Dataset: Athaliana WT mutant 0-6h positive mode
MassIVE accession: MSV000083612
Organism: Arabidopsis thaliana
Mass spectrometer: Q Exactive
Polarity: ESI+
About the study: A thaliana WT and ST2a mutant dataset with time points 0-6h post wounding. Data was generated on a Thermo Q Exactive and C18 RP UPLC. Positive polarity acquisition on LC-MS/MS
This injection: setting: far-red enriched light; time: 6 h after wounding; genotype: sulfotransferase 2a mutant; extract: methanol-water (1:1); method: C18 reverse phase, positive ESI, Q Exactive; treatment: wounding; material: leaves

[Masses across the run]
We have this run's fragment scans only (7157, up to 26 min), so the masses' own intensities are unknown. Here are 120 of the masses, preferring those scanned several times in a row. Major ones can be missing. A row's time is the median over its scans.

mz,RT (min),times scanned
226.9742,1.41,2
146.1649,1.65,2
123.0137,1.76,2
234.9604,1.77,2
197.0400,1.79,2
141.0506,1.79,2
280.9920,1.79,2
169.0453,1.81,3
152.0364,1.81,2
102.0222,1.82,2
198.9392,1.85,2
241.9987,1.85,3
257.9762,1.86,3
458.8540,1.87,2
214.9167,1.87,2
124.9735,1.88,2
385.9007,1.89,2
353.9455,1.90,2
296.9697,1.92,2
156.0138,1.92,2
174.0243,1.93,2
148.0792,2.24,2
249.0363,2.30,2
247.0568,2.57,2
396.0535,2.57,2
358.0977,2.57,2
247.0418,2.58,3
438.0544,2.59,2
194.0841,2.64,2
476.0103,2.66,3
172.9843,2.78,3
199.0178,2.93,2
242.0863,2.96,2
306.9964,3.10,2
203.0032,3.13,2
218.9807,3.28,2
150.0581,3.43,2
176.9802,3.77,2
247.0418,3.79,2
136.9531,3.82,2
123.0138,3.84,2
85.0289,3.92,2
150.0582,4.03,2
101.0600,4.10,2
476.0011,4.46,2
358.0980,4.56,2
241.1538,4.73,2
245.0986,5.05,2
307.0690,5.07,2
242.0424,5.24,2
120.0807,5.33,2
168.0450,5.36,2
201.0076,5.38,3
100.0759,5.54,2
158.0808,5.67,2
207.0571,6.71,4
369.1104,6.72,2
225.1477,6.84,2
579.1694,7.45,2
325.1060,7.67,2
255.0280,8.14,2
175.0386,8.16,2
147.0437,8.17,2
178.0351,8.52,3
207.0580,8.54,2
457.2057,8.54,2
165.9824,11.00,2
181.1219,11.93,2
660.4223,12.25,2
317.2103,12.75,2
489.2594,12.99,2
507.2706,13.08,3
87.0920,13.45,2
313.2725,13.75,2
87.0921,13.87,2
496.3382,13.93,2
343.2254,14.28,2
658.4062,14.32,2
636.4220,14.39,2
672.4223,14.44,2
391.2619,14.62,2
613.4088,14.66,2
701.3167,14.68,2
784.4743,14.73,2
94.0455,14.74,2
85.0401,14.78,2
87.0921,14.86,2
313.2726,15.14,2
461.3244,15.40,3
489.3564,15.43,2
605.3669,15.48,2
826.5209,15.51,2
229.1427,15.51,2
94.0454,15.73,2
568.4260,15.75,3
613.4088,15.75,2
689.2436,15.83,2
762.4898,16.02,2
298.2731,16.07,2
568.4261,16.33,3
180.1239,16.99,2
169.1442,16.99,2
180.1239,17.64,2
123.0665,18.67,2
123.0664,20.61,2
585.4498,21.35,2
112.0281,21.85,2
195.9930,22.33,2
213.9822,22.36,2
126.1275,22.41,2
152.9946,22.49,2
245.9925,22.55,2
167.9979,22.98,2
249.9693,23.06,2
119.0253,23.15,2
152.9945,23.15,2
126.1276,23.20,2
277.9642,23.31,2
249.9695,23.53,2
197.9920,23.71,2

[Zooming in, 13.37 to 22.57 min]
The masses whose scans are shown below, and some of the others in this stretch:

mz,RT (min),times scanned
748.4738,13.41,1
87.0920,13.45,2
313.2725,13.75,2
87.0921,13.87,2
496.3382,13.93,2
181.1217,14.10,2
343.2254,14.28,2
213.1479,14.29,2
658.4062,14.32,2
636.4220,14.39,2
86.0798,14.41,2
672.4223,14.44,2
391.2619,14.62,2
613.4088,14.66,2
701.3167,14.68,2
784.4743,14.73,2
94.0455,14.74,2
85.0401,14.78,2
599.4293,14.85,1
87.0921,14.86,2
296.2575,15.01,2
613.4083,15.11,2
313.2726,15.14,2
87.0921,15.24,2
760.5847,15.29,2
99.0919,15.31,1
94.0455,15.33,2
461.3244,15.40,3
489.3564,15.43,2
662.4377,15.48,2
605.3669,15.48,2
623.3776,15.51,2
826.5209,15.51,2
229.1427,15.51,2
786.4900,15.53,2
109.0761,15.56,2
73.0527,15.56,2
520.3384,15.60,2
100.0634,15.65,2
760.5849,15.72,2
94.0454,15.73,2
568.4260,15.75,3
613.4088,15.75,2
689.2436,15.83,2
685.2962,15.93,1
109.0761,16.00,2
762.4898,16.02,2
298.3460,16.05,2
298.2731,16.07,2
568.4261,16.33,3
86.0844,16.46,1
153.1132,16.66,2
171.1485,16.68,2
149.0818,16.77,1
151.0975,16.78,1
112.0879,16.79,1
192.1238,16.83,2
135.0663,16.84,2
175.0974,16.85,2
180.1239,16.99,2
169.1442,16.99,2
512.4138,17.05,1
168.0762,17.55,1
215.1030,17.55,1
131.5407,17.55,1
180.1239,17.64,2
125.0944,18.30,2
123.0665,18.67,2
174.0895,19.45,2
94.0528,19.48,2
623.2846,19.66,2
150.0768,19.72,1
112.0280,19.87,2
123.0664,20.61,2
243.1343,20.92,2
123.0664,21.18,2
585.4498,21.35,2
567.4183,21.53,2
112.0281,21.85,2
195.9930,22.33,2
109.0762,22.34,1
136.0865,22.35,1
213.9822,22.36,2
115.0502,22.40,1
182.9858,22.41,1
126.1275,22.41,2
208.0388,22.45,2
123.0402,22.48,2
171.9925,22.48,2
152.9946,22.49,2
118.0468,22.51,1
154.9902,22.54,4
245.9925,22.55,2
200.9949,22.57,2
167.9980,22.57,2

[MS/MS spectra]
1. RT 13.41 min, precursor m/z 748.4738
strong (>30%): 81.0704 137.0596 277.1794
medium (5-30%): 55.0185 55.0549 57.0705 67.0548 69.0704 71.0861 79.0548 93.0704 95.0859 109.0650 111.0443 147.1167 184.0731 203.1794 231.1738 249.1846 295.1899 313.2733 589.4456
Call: Ion formula probably C38H71NO11P+.
Peak assignments:
  589.4456 C36H61O6+
  249.1846 C16H25O2+
  203.1794 C15H23+
  184.0731 C5H15NO4P+
  147.1167 C11H15+
  137.0596 C8H9O2+
  111.0443 C6H7O2+
  109.0650 C7H9O+
  95.0859 C7H11+
  93.0704 C7H9+
  81.0704 C6H9+
  79.0548 C6H7+
  71.0861 C5H11+
  69.0704 C5H9+
  67.0548 C5H7+
  57.0705 C4H9+
  55.0549 C4H7+
  55.0185 C3H3O+

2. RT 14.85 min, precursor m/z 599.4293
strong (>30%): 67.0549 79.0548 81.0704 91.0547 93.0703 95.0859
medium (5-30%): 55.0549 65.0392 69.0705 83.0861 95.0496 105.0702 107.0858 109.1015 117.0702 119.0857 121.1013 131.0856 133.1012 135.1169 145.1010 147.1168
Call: Precursor ion composition C37H59O6+; no structure assigned.
Peak assignments:
  147.1168 C11H15+
  145.1010 C11H13+
  135.1169 C10H15+
  133.1012 C10H13+
  131.0856 C10H11+
  121.1013 C9H13+
  119.0857 C9H11+
  117.0702 C9H9+
  109.1015 C8H13+
  107.0858 C8H11+
  105.0702 C8H9+
  95.0859 C7H11+
  95.0496 C6H7O+
  93.0703 C7H9+
  91.0547 C7H7+
  83.0861 C6H11+
  81.0704 C6H9+
  79.0548 C6H7+
  69.0705 C5H9+
  67.0549 C5H7+
  65.0392 C5H5+
  55.0549 C4H7+

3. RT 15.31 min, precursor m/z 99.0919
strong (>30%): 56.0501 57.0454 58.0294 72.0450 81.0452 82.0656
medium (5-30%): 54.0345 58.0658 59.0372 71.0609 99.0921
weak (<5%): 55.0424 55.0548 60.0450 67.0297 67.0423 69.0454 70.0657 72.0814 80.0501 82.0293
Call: The ion is C5H11N2+.
Peak assignments:
  99.0921 precursor
  82.0656 C5H8N+ (NH3 lost)
  71.0609 C3H7N2+ (C2H4 lost)
  58.0658 C3H8N+ (C2H3N lost)
  57.0454 C2H5N2+ (C3H6 lost)
  56.0501 C3H6N+ (C2H5N lost)
  54.0345 C3H4N+ (C2H7N lost)

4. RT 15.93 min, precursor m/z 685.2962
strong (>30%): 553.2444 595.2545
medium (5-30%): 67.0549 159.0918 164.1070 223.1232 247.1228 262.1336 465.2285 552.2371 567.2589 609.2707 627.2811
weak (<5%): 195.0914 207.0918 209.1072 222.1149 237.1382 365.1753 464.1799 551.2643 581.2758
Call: Fragments with one fitting formula: 164.1070 C10H14NO+, 159.0918 C10H11N2+, 67.0549 C5H7+.

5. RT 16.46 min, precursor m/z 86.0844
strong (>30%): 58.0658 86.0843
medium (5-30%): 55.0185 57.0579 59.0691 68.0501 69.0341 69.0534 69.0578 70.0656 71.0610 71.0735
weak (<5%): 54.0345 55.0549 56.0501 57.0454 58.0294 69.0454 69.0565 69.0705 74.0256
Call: Mass differences fit NH3 to 69.0578. Fragments with one fitting formula: 71.0610 C3H7N2+, 70.0656 C4H8N+, 58.0658 C3H8N+.

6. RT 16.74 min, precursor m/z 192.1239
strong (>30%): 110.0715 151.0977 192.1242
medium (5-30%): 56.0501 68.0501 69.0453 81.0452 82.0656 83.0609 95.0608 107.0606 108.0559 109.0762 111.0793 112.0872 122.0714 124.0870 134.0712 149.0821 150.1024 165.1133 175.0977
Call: The ion is C9H14N5+.
Peak assignments:
  192.1242 precursor
  175.0977 C9H11N4+ (NH3 lost)
  165.1133 C8H13N4+ (HCN lost)
  151.0977 C7H11N4+ (C2H3N lost)
  150.1024 C8H12N3+ (CH2N2 lost)
  149.0821 C7H9N4+ (C2H5N lost)
  134.0712 C7H8N3+ (C2H6N2 lost)
  124.0870 C6H10N3+ (C3H4N2 lost)
  122.0714 C6H8N3+ (C3H6N2 lost)
  112.0872 C5H10N3+ (C4H4N2 lost)
  110.0715 C5H8N3+ (C4H6N2 lost)
  109.0762 C6H9N2+ (C3H5N3 lost)
  108.0559 C5H6N3+ (C4H8N2 lost)
  107.0606 C6H7N2+ (C3H7N3 lost)
  95.0608 C5H7N2+ (C4H7N3 lost)
  83.0609 C4H7N2+
  82.0656 C5H8N+
  81.0452 C4H5N2+
  69.0453 C3H5N2+
  68.0501 C4H6N+
  56.0501 C3H6N+

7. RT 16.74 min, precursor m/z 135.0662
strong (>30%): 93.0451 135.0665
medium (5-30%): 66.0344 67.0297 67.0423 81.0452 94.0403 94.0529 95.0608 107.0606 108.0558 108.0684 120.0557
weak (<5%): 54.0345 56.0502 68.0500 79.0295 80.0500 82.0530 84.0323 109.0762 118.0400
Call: The ion is C6H7N4+.
Peak assignments:
  135.0665 precursor
  118.0400 C6H4N3+ (NH3 lost)
  108.0558 C5H6N3+ (HCN lost)
  95.0608 C5H7N2+ (CN2 lost)
  94.0529 C5H6N2+•
  94.0403 C4H4N3+ (C2H3N lost)
  93.0451 C5H5N2+ (CH2N2 lost)
  81.0452 C4H5N2+ (C2H2N2 lost)
  80.0500 C5H6N+ (CHN3 lost)
  79.0295 C4H3N2+ (C2H4N2 lost)
  68.0500 C4H6N+ (C2HN3 lost)
  67.0297 C3H3N2+ (C3H4N2 lost)
  66.0344 C4H4N+ (C2H3N3 lost)
  54.0345 C3H4N+ (C3H3N3 lost)

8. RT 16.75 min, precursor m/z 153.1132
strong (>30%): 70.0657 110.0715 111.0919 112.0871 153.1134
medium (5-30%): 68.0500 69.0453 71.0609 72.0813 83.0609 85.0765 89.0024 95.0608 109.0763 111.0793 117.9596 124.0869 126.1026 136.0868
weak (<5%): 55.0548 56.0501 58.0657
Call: The ion is C7H13N4+.
Peak assignments:
  153.1134 precursor
  136.0868 C7H10N3+ (NH3 lost)
  126.1026 C6H12N3+ (HCN lost)
  124.0869 C6H10N3+ (CH3N lost)
  112.0871 C5H10N3+ (C2H3N lost)
  111.0919 C6H11N2+ (CH2N2 lost)
  110.0715 C5H8N3+ (C2H5N lost)
  109.0763 C6H9N2+ (CH4N2 lost)
  95.0608 C5H7N2+ (C2H6N2 lost)
  85.0765 C4H9N2+ (C3H4N2 lost)
  83.0609 C4H7N2+ (C3H6N2 lost)
  72.0813 C4H10N+ (C3H3N3 lost)
  71.0609 C3H7N2+ (C4H6N2 lost)
  70.0657 C4H8N+ (C3H5N3 lost)
  69.0453 C3H5N2+ (C4H8N2 lost)
  68.0500 C4H6N+ (C3H7N3 lost)
  58.0657 C3H8N+ (C4H5N3 lost)
  56.0501 C3H6N+ (C4H7N3 lost)
  55.0548 C4H7+ (C3H6N4 lost)

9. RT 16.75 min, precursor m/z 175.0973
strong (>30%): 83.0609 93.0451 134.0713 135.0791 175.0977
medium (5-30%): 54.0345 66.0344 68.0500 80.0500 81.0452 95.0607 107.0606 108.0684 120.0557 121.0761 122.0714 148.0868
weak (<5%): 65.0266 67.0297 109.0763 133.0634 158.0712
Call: The ion is C9H11N4+.
Peak assignments:
  175.0977 precursor
  158.0712 C9H8N3+ (NH3 lost)
  148.0868 C8H10N3+ (HCN lost)
  135.0791 C7H9N3+•
  134.0713 C7H8N3+ (C2H3N lost)
  122.0714 C6H8N3+ (C3H3N lost)
  121.0761 C7H9N2+ (C2H2N2 lost)
  120.0557 C6H6N3+ (C3H5N lost)
  109.0763 C6H9N2+ (C3H2N2 lost)
  108.0684 C6H8N2+•
  107.0606 C6H7N2+ (C3H4N2 lost)
  95.0607 C5H7N2+ (C4H4N2 lost)
  93.0451 C5H5N2+ (C4H6N2 lost)
  83.0609 C4H7N2+ (C5H4N2 lost)
  81.0452 C4H5N2+ (C5H6N2 lost)
  80.0500 C5H6N+ (C4H5N3 lost)
  68.0500 C4H6N+
  67.0297 C3H3N2+
  66.0344 C4H4N+
  54.0345 C3H4N+

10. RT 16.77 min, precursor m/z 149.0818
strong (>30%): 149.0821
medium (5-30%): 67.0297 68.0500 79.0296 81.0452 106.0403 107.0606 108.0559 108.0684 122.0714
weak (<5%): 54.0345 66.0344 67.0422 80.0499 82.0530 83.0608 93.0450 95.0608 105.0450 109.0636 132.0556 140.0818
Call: The ion is C7H9N4+.
Peak assignments:
  149.0821 precursor
  132.0556 C7H6N3+ (NH3 lost)
  122.0714 C6H8N3+ (HCN lost)
  109.0636 C5H7N3+•
  108.0684 C6H8N2+•
  108.0559 C5H6N3+ (C2H3N lost)
  107.0606 C6H7N2+ (CH2N2 lost)
  106.0403 C5H4N3+ (C2H5N lost)
  105.0450 C6H5N2+ (CH4N2 lost)
  95.0608 C5H7N2+ (C2H2N2 lost)
  93.0450 C5H5N2+ (C2H4N2 lost)
  83.0608 C4H7N2+ (C3H2N2 lost)
  81.0452 C4H5N2+ (C3H4N2 lost)
  80.0499 C5H6N+ (C2H3N3 lost)
  79.0296 C4H3N2+ (C3H6N2 lost)
  68.0500 C4H6N+ (C3H3N3 lost)
  67.0297 C3H3N2+ (C4H6N2 lost)
  66.0344 C4H4N+ (C3H5N3 lost)
  54.0345 C3H4N+ (C4H5N3 lost)

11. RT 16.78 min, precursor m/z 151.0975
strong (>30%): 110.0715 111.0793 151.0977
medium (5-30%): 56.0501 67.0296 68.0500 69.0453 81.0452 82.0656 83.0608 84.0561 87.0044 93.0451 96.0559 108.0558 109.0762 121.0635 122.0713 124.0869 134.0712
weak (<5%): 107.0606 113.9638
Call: The ion is C7H11N4+.
Peak assignments:
  151.0977 precursor
  134.0712 C7H8N3+ (NH3 lost)
  124.0869 C6H10N3+ (HCN lost)
  122.0713 C6H8N3+ (CH3N lost)
  121.0635 C6H7N3+•
  110.0715 C5H8N3+ (C2H3N lost)
  109.0762 C6H9N2+ (CH2N2 lost)
  108.0558 C5H6N3+ (C2H5N lost)
  107.0606 C6H7N2+ (CH4N2 lost)
  96.0559 C4H6N3+ (C3H5N lost)
  93.0451 C5H5N2+ (C2H6N2 lost)
  84.0561 C3H6N3+ (C4H5N lost)
  83.0608 C4H7N2+ (C3H4N2 lost)
  82.0656 C5H8N+ (C2H3N3 lost)
  81.0452 C4H5N2+ (C3H6N2 lost)
  69.0453 C3H5N2+ (C4H6N2 lost)
  68.0500 C4H6N+ (C3H5N3 lost)
  67.0296 C3H3N2+ (C4H8N2 lost)
  56.0501 C3H6N+ (C4H5N3 lost)

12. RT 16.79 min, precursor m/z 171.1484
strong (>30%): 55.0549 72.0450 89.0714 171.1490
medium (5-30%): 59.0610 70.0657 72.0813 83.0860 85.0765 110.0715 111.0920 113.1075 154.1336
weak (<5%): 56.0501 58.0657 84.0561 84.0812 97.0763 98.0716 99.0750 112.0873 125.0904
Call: Ion C9H19N2O+, likely [M+H]+ of C9H18N2O; structure open.
Peak assignments:
  171.1490 precursor
  113.1075 C6H13N2+ (C3H6O lost)
  111.0920 C6H11N2+ (C3H8O lost)
  89.0714 C3H9N2O+ (C6H10 lost)
  85.0765 C4H9N2+ (C5H10O lost)
  83.0860 C6H11+ (C3H8N2O lost)
  72.0813 C4H10N+ (C5H9NO lost)
  72.0450 C3H6NO+ (C6H13N lost)
  70.0657 C4H8N+
  59.0610 C2H7N2+
  55.0549 C4H7+
Chance of each structure for C9H18N2O [M+H]+:
  3-Cyclohexyl-1,1-dimethylurea, CN(C)C(=O)NC1CCCCC1 0.25
  not listed 0.75

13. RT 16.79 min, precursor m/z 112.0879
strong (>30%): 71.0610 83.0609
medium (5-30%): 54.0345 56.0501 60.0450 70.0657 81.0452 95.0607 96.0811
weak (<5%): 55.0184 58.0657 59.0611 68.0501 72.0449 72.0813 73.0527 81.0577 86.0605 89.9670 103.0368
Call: The ion is C5H10N3+.
Peak assignments:
  95.0607 C5H7N2+ (NH3 lost)
  83.0609 C4H7N2+ (CH3N lost)
  81.0452 C4H5N2+ (CH5N lost)
  71.0610 C3H7N2+ (C2H3N lost)
  70.0657 C4H8N+ (CH2N2 lost)
  58.0657 C3H8N+ (C2H2N2 lost)
  56.0501 C3H6N+ (C2H4N2 lost)
  54.0345 C3H4N+ (C2H6N2 lost)

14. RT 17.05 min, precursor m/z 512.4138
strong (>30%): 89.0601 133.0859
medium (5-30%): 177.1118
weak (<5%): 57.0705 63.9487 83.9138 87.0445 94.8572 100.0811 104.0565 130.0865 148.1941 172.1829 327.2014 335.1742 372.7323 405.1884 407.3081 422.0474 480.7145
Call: [M+NH4]+ of C26H54O8; a weak lead is Dodecylheptaglycol, CCCCCCCCCCCCOCCOCCOCCOCCOCCOCCOCCO or something close to it.
Peak assignments:
  327.2014 C14H31O8+
  177.1118 C8H17O4+
  133.0859 C6H13O3+
  89.0601 C4H9O2+
Chance of each structure for C26H54O8 [M+NH4]+:
  Dodecylheptaglycol, CCCCCCCCCCCCOCCOCCOCCOCCOCCOCCOCCO 0.34
  not listed 0.66

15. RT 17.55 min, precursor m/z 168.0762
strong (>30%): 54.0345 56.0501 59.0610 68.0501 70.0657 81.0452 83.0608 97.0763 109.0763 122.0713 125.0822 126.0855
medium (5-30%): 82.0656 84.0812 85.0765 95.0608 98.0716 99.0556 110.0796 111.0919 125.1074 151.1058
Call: Ion C7H10N3O2+, likely [M+H]+ of C7H9N3O2; structure open.
Peak assignments:
  122.0713 C6H8N3+ (CH2O2 lost)
  109.0763 C6H9N2+ (CHNO2 lost)
  99.0556 C4H7N2O+ (C3H3NO lost)
  98.0716 C4H8N3+ (C3H2O2 lost)
  97.0763 C5H9N2+ (C2HNO2 lost)
  95.0608 C5H7N2+ (C2H3NO2 lost)
  85.0765 C4H9N2+ (C3HNO2 lost)
  84.0812 C5H10N+ (C2N2O2 lost)
  83.0608 C4H7N2+ (C3H3NO2 lost)
  82.0656 C5H8N+ (C2H2N2O2 lost)
  81.0452 C4H5N2+ (C3H5NO2 lost)
  70.0657 C4H8N+ (C3H2N2O2 lost)
  68.0501 C4H6N+
  59.0610 C2H7N2+
  56.0501 C3H6N+
  54.0345 C3H4N+
Chance of each structure for C7H9N3O2 [M+H]+:
  2-(4-amino-2-methylpyrimidin-5-yl)acetic acid, Cc1ncc(CC(=O)O)c(N)n1 0.16
  Spinacine, O=C(O)C1Cc2[nH]cnc2CN1 0.05
  not listed 0.79

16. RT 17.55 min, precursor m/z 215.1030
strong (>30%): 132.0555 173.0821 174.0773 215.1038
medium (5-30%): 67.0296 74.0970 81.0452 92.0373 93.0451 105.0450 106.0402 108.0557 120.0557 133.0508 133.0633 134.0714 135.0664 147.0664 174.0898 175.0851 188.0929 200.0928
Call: Ion formula probably C10H11N6+. This ion alone may not settle the call.
Peak assignments:
  215.1038 precursor
  188.0929 C9H10N5+ (HCN lost)
  174.0898 C9H10N4+•
  174.0773 C8H8N5+ (C2H3N lost)
  173.0821 C9H9N4+ (CH2N2 lost)
  147.0664 C7H7N4+ (C3H4N2 lost)
  135.0664 C6H7N4+ (C4H4N2 lost)
  134.0714 C7H8N3+ (C3H3N3 lost)
  133.0633 C7H7N3+•
  133.0508 C6H5N4+ (C4H6N2 lost)
  132.0555 C7H6N3+ (C3H5N3 lost)
  120.0557 C6H6N3+ (C4H5N3 lost)
  108.0557 C5H6N3+
  106.0402 C5H4N3+
  105.0450 C6H5N2+
  93.0451 C5H5N2+
  92.0373 C5H4N2+•
  81.0452 C4H5N2+
  67.0296 C3H3N2+

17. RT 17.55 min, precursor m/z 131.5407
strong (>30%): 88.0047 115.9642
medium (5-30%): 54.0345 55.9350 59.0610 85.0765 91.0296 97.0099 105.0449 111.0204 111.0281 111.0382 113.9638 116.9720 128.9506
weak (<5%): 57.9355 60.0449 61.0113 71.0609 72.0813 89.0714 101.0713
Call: No confident match or formula.

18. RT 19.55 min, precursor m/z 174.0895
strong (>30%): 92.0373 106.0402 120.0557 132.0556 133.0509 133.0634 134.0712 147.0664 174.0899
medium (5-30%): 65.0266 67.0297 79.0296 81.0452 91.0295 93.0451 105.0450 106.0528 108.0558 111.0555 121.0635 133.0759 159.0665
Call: Fragments with one fitting formula: 134.0712 C7H8N3+, 133.0759 C8H9N2+, 133.0509 C6H5N4+, 132.0556 C7H6N3+, 120.0557 C6H6N3+, 111.0555 C5H7N2O+, 108.0558 C5H6N3+, 106.0402 C5H4N3+, 105.0450 C6H5N2+, 81.0452 C4H5N2+, 67.0297 C3H3N2+.

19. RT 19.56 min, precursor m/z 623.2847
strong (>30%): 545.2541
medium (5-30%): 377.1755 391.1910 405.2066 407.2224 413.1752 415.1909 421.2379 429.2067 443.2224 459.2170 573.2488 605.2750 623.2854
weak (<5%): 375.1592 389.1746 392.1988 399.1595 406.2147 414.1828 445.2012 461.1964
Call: Ion formula probably C36H39N4O6+.
Peak assignments:
  623.2854 precursor
  461.1964 C28H29O6+
  459.2170 C29H31O5+
  443.2224 C29H31O4+
  429.2067 C28H29O4+
  421.2379 C27H33O4+
  415.1909 C27H27O4+
  413.1752 C27H25O4+
  407.2224 C26H31O4+
  405.2066 C26H29O4+
  392.1988 C23H26N3O3+
  391.1910 C25H27O4+
  377.1755 C24H25O4+
  375.1592 C24H23O4+
Chance of each structure for C36H38N4O6 [M+H]+:
  CCC1=C(C)C(=O)NC1=Cc1[nH]c(C#CC#Cc2[nH]c(C=C3NC(=O)C(C)=C3CC)c(C)c2CCC(=O)O)c(CCC(=O)O)c1C 0.10
  C=CC1=C(C)c2cc3nc(c(CC(=O)OC)c4[nH]c(cc5[nH]c(cc1n2)c(C)c5CC)c(C)c4C(=O)O)C(C=CC(=O)OC)C3C 0.09
  C=Cc1c(C)c2cc3nc(c(CC(=O)OC)c4nc(cc5[nH]c(cc1[nH]2)c(C)c5CC)C(C)=C4C(=O)OC)C(CCC(=O)O)=C3C 0.05
  not listed 0.76

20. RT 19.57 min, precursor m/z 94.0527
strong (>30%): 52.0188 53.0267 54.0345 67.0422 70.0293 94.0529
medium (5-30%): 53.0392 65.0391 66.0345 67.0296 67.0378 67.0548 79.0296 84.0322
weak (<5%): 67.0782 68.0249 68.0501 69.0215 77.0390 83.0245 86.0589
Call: Mass differences fit HCN to 67.0422. Fragments with one fitting formula: 79.0296 C4H3N2+, 67.0296 C3H3N2+, 66.0345 C4H4N+, 65.0391 C5H5+, 54.0345 C3H4N+, 53.0392 C4H5+, 52.0188 C3H2N+.

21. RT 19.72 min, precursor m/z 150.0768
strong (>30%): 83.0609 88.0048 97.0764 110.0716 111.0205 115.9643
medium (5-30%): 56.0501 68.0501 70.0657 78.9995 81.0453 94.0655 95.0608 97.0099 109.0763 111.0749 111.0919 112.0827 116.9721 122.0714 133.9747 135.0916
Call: Fragments with one fitting formula: 122.0714 C6H8N3+, 111.0919 C6H11N2+, 97.0764 C5H9N2+, 95.0608 C5H7N2+, 83.0609 C4H7N2+, 81.0453 C4H5N2+, 70.0657 C4H8N+, 56.0501 C3H6N+.

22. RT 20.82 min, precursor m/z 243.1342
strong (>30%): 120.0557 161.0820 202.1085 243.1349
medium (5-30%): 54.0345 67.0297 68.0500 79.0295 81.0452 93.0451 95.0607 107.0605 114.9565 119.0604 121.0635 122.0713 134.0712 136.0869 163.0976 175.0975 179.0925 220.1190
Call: Ion formula probably C12H15N6+. This ion alone may not settle the call.
Peak assignments:
  243.1349 precursor
  202.1085 C10H12N5+ (C2H3N lost)
  175.0975 C9H11N4+ (C3H4N2 lost)
  163.0976 C8H11N4+ (C4H4N2 lost)
  161.0820 C8H9N4+ (C4H6N2 lost)
  136.0869 C7H10N3+
  134.0712 C7H8N3+
  122.0713 C6H8N3+
  121.0635 C6H7N3+•
  120.0557 C6H6N3+
  119.0604 C7H7N2+
  107.0605 C6H7N2+
  95.0607 C5H7N2+
  93.0451 C5H5N2+
  81.0452 C4H5N2+
  79.0295 C4H3N2+
  68.0500 C4H6N+
  67.0297 C3H3N2+
  54.0345 C3H4N+

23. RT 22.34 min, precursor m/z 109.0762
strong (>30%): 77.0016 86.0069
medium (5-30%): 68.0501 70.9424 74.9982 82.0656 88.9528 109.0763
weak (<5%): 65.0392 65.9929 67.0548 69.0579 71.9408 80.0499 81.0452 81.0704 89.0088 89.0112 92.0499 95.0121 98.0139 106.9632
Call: The ion is C6H9N2+. May be an in-source fragment. Some main peaks are unassigned, so the spectrum may be mixed.

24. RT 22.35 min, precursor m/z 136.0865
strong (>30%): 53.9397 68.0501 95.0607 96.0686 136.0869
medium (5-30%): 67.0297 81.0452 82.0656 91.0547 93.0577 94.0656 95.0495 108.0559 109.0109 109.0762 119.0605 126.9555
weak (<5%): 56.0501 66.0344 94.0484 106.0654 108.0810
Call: The ion is C7H10N3+.
Peak assignments:
  136.0869 precursor
  119.0605 C7H7N2+ (NH3 lost)
  109.0762 C6H9N2+ (HCN lost)
  108.0559 C5H6N3+ (C2H4 lost)
  95.0607 C5H7N2+ (C2H3N lost)
  94.0656 C6H8N+ (CH2N2 lost)
  93.0577 C6H7N+•
  82.0656 C5H8N+ (C2H2N2 lost)
  81.0452 C4H5N2+ (C3H5N lost)
  68.0501 C4H6N+ (C3H4N2 lost)
  67.0297 C3H3N2+ (C4H7N lost)
  66.0344 C4H4N+ (C3H6N2 lost)
  56.0501 C3H6N+ (C4H4N2 lost)

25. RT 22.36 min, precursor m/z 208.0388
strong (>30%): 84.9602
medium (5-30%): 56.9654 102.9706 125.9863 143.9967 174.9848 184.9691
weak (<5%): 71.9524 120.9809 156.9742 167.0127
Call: Likely inorganic or metal-containing ion.

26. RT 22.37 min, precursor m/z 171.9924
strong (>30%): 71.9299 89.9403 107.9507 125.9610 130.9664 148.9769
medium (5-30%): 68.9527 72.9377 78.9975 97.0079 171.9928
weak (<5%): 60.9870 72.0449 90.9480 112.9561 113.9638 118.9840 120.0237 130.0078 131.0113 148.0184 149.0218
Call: Likely inorganic or metal-containing ion.

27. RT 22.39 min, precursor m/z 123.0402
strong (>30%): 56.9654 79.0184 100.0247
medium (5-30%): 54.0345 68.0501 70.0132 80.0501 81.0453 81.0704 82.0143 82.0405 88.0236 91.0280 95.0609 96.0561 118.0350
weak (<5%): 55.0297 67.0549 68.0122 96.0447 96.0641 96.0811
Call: Fragments with one fitting formula: 54.0345 C3H4N+.

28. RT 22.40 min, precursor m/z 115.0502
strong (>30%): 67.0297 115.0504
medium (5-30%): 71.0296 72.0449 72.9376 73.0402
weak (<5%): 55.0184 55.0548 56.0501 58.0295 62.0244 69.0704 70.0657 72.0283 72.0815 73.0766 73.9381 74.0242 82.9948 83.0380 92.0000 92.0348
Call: Ion formula probably C4H7N2O2+.
Peak assignments:
  115.0504 precursor
  74.0242 C2H4NO2+ (C2H3N lost)
  73.0402 C2H5N2O+ (C2H2O lost)
  72.0449 C3H6NO+ (HNCO lost)
  67.0297 C3H3N2+ (CH4O2 lost)

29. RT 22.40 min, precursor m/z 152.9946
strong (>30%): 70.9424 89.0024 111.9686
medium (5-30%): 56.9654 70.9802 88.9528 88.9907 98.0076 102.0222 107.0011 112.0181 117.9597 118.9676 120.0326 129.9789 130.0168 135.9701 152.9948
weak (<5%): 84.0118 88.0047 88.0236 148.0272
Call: Likely inorganic or metal-containing ion. This scan alone may not settle the call.

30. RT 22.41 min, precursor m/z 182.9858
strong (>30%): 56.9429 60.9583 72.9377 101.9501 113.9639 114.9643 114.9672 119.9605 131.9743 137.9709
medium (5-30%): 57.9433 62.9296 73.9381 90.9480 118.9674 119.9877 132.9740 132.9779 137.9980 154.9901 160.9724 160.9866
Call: Likely inorganic or metal-containing ion.

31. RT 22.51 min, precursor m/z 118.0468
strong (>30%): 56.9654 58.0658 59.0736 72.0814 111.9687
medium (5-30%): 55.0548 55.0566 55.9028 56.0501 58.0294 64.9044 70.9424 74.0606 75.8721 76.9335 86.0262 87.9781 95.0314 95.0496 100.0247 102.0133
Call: Fragments with one fitting formula: 55.0548 C4H7+.

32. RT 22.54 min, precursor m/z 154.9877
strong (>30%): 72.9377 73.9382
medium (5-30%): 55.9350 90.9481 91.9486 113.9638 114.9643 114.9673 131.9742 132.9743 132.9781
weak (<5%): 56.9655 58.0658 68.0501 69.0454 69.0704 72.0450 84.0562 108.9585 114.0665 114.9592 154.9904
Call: Likely inorganic or metal-containing ion.

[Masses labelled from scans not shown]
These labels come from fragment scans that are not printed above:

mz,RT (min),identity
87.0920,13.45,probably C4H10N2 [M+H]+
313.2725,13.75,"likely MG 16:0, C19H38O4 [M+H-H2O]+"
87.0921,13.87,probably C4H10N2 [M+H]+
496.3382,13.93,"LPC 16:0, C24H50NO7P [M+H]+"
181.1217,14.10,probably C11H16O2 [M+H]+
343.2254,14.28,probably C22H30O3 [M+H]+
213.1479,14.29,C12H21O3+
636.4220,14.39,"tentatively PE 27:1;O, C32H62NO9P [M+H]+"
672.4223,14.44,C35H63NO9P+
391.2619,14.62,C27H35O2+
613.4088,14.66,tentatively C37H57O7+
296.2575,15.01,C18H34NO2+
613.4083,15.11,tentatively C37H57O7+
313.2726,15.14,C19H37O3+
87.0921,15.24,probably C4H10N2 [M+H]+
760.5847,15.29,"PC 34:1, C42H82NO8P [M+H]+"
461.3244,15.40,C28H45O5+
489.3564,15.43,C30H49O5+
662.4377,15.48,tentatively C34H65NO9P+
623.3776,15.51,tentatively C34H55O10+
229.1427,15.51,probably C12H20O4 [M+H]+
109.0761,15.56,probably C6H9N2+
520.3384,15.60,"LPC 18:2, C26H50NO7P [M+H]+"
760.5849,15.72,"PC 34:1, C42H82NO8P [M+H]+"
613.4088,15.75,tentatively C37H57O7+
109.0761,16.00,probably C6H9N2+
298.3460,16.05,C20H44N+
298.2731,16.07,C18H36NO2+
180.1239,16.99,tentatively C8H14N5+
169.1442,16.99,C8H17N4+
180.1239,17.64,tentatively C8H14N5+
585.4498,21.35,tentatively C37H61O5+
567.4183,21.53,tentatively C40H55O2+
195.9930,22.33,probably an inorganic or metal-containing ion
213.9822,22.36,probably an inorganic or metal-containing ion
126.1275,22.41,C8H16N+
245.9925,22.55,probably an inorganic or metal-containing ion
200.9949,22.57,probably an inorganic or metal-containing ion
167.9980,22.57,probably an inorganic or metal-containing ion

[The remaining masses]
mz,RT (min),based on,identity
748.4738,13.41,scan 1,tentatively C38H71NO11P+
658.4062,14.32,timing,probably [M+Na]+ of the molecule that gives 636.4220 (tentatively PE 27:1;O)
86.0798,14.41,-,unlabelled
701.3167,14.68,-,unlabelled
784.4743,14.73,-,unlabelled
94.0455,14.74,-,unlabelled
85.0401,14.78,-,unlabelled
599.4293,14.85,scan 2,C37H59O6+
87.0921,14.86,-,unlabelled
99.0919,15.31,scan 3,C5H11N2+
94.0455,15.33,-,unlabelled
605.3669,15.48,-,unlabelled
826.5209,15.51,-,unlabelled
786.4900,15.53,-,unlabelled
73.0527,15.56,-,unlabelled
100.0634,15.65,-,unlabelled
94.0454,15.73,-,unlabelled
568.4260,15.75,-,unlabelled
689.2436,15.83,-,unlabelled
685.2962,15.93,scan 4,unlabelled
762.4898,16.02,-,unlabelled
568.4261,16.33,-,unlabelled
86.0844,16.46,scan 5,unlabelled
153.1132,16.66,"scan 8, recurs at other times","C7H13N4+ (perhaps background, or a peak's tail)"
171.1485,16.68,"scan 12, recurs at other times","probably C9H18N2O [M+H]+ (perhaps background, or a peak's tail)"
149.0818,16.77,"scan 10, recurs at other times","C7H9N4+ (perhaps background, or a peak's tail)"
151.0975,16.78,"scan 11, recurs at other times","C7H11N4+ (perhaps background, or a peak's tail)"
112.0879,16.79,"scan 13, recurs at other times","C5H10N3+ (perhaps background, or a peak's tail)"
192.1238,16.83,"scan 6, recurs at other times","C9H14N5+ (perhaps background, or a peak's tail)"
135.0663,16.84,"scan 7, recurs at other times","C6H7N4+ (perhaps background, or a peak's tail)"
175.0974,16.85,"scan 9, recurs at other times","C9H11N4+ (perhaps background, or a peak's tail)"
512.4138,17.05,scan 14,"tentatively Dodecylheptaglycol or an isomer, C26H54O8 [M+NH4]+, usually a lab contaminant"
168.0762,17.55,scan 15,probably C7H9N3O2 [M+H]+
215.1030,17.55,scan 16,tentatively C10H11N6+
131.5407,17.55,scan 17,unlabelled
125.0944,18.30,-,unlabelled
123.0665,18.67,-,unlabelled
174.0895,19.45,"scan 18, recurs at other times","unlabelled (perhaps background, or a peak's tail)"
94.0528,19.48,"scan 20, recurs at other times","unlabelled (perhaps background, or a peak's tail)"
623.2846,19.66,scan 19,tentatively C36H39N4O6+
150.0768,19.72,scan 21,unlabelled
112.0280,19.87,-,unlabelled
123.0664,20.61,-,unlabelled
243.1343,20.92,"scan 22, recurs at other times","tentatively C12H15N6+ (perhaps background, or a peak's tail)"
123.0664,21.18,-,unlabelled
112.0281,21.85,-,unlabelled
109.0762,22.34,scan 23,probably C6H9N2+ (the spectrum may be mixed)
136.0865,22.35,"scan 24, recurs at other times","C7H10N3+ (perhaps background, or a peak's tail)"
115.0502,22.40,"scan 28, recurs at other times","tentatively C4H7N2O2+ (perhaps background, or a peak's tail)"
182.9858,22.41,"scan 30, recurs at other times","probably an inorganic or metal-containing ion (perhaps background, or a peak's tail)"
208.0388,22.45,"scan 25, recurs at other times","probably an inorganic or metal-containing ion (perhaps background, or a peak's tail)"
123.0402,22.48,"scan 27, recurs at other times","unlabelled (perhaps background, or a peak's tail)"
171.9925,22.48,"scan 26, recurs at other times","probably an inorganic or metal-containing ion (perhaps background, or a peak's tail)"
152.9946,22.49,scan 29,probably an inorganic or metal-containing ion
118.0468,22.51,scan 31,unlabelled
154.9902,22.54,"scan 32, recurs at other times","probably an inorganic or metal-containing ion (perhaps background, or a peak's tail)"

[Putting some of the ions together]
- At 14.39 min, 2 masses probably come from one molecule, tentatively PE 27:1;O (C32H62NO9P): 636.4220 [M+H]+ and 658.4062 [M+Na]+.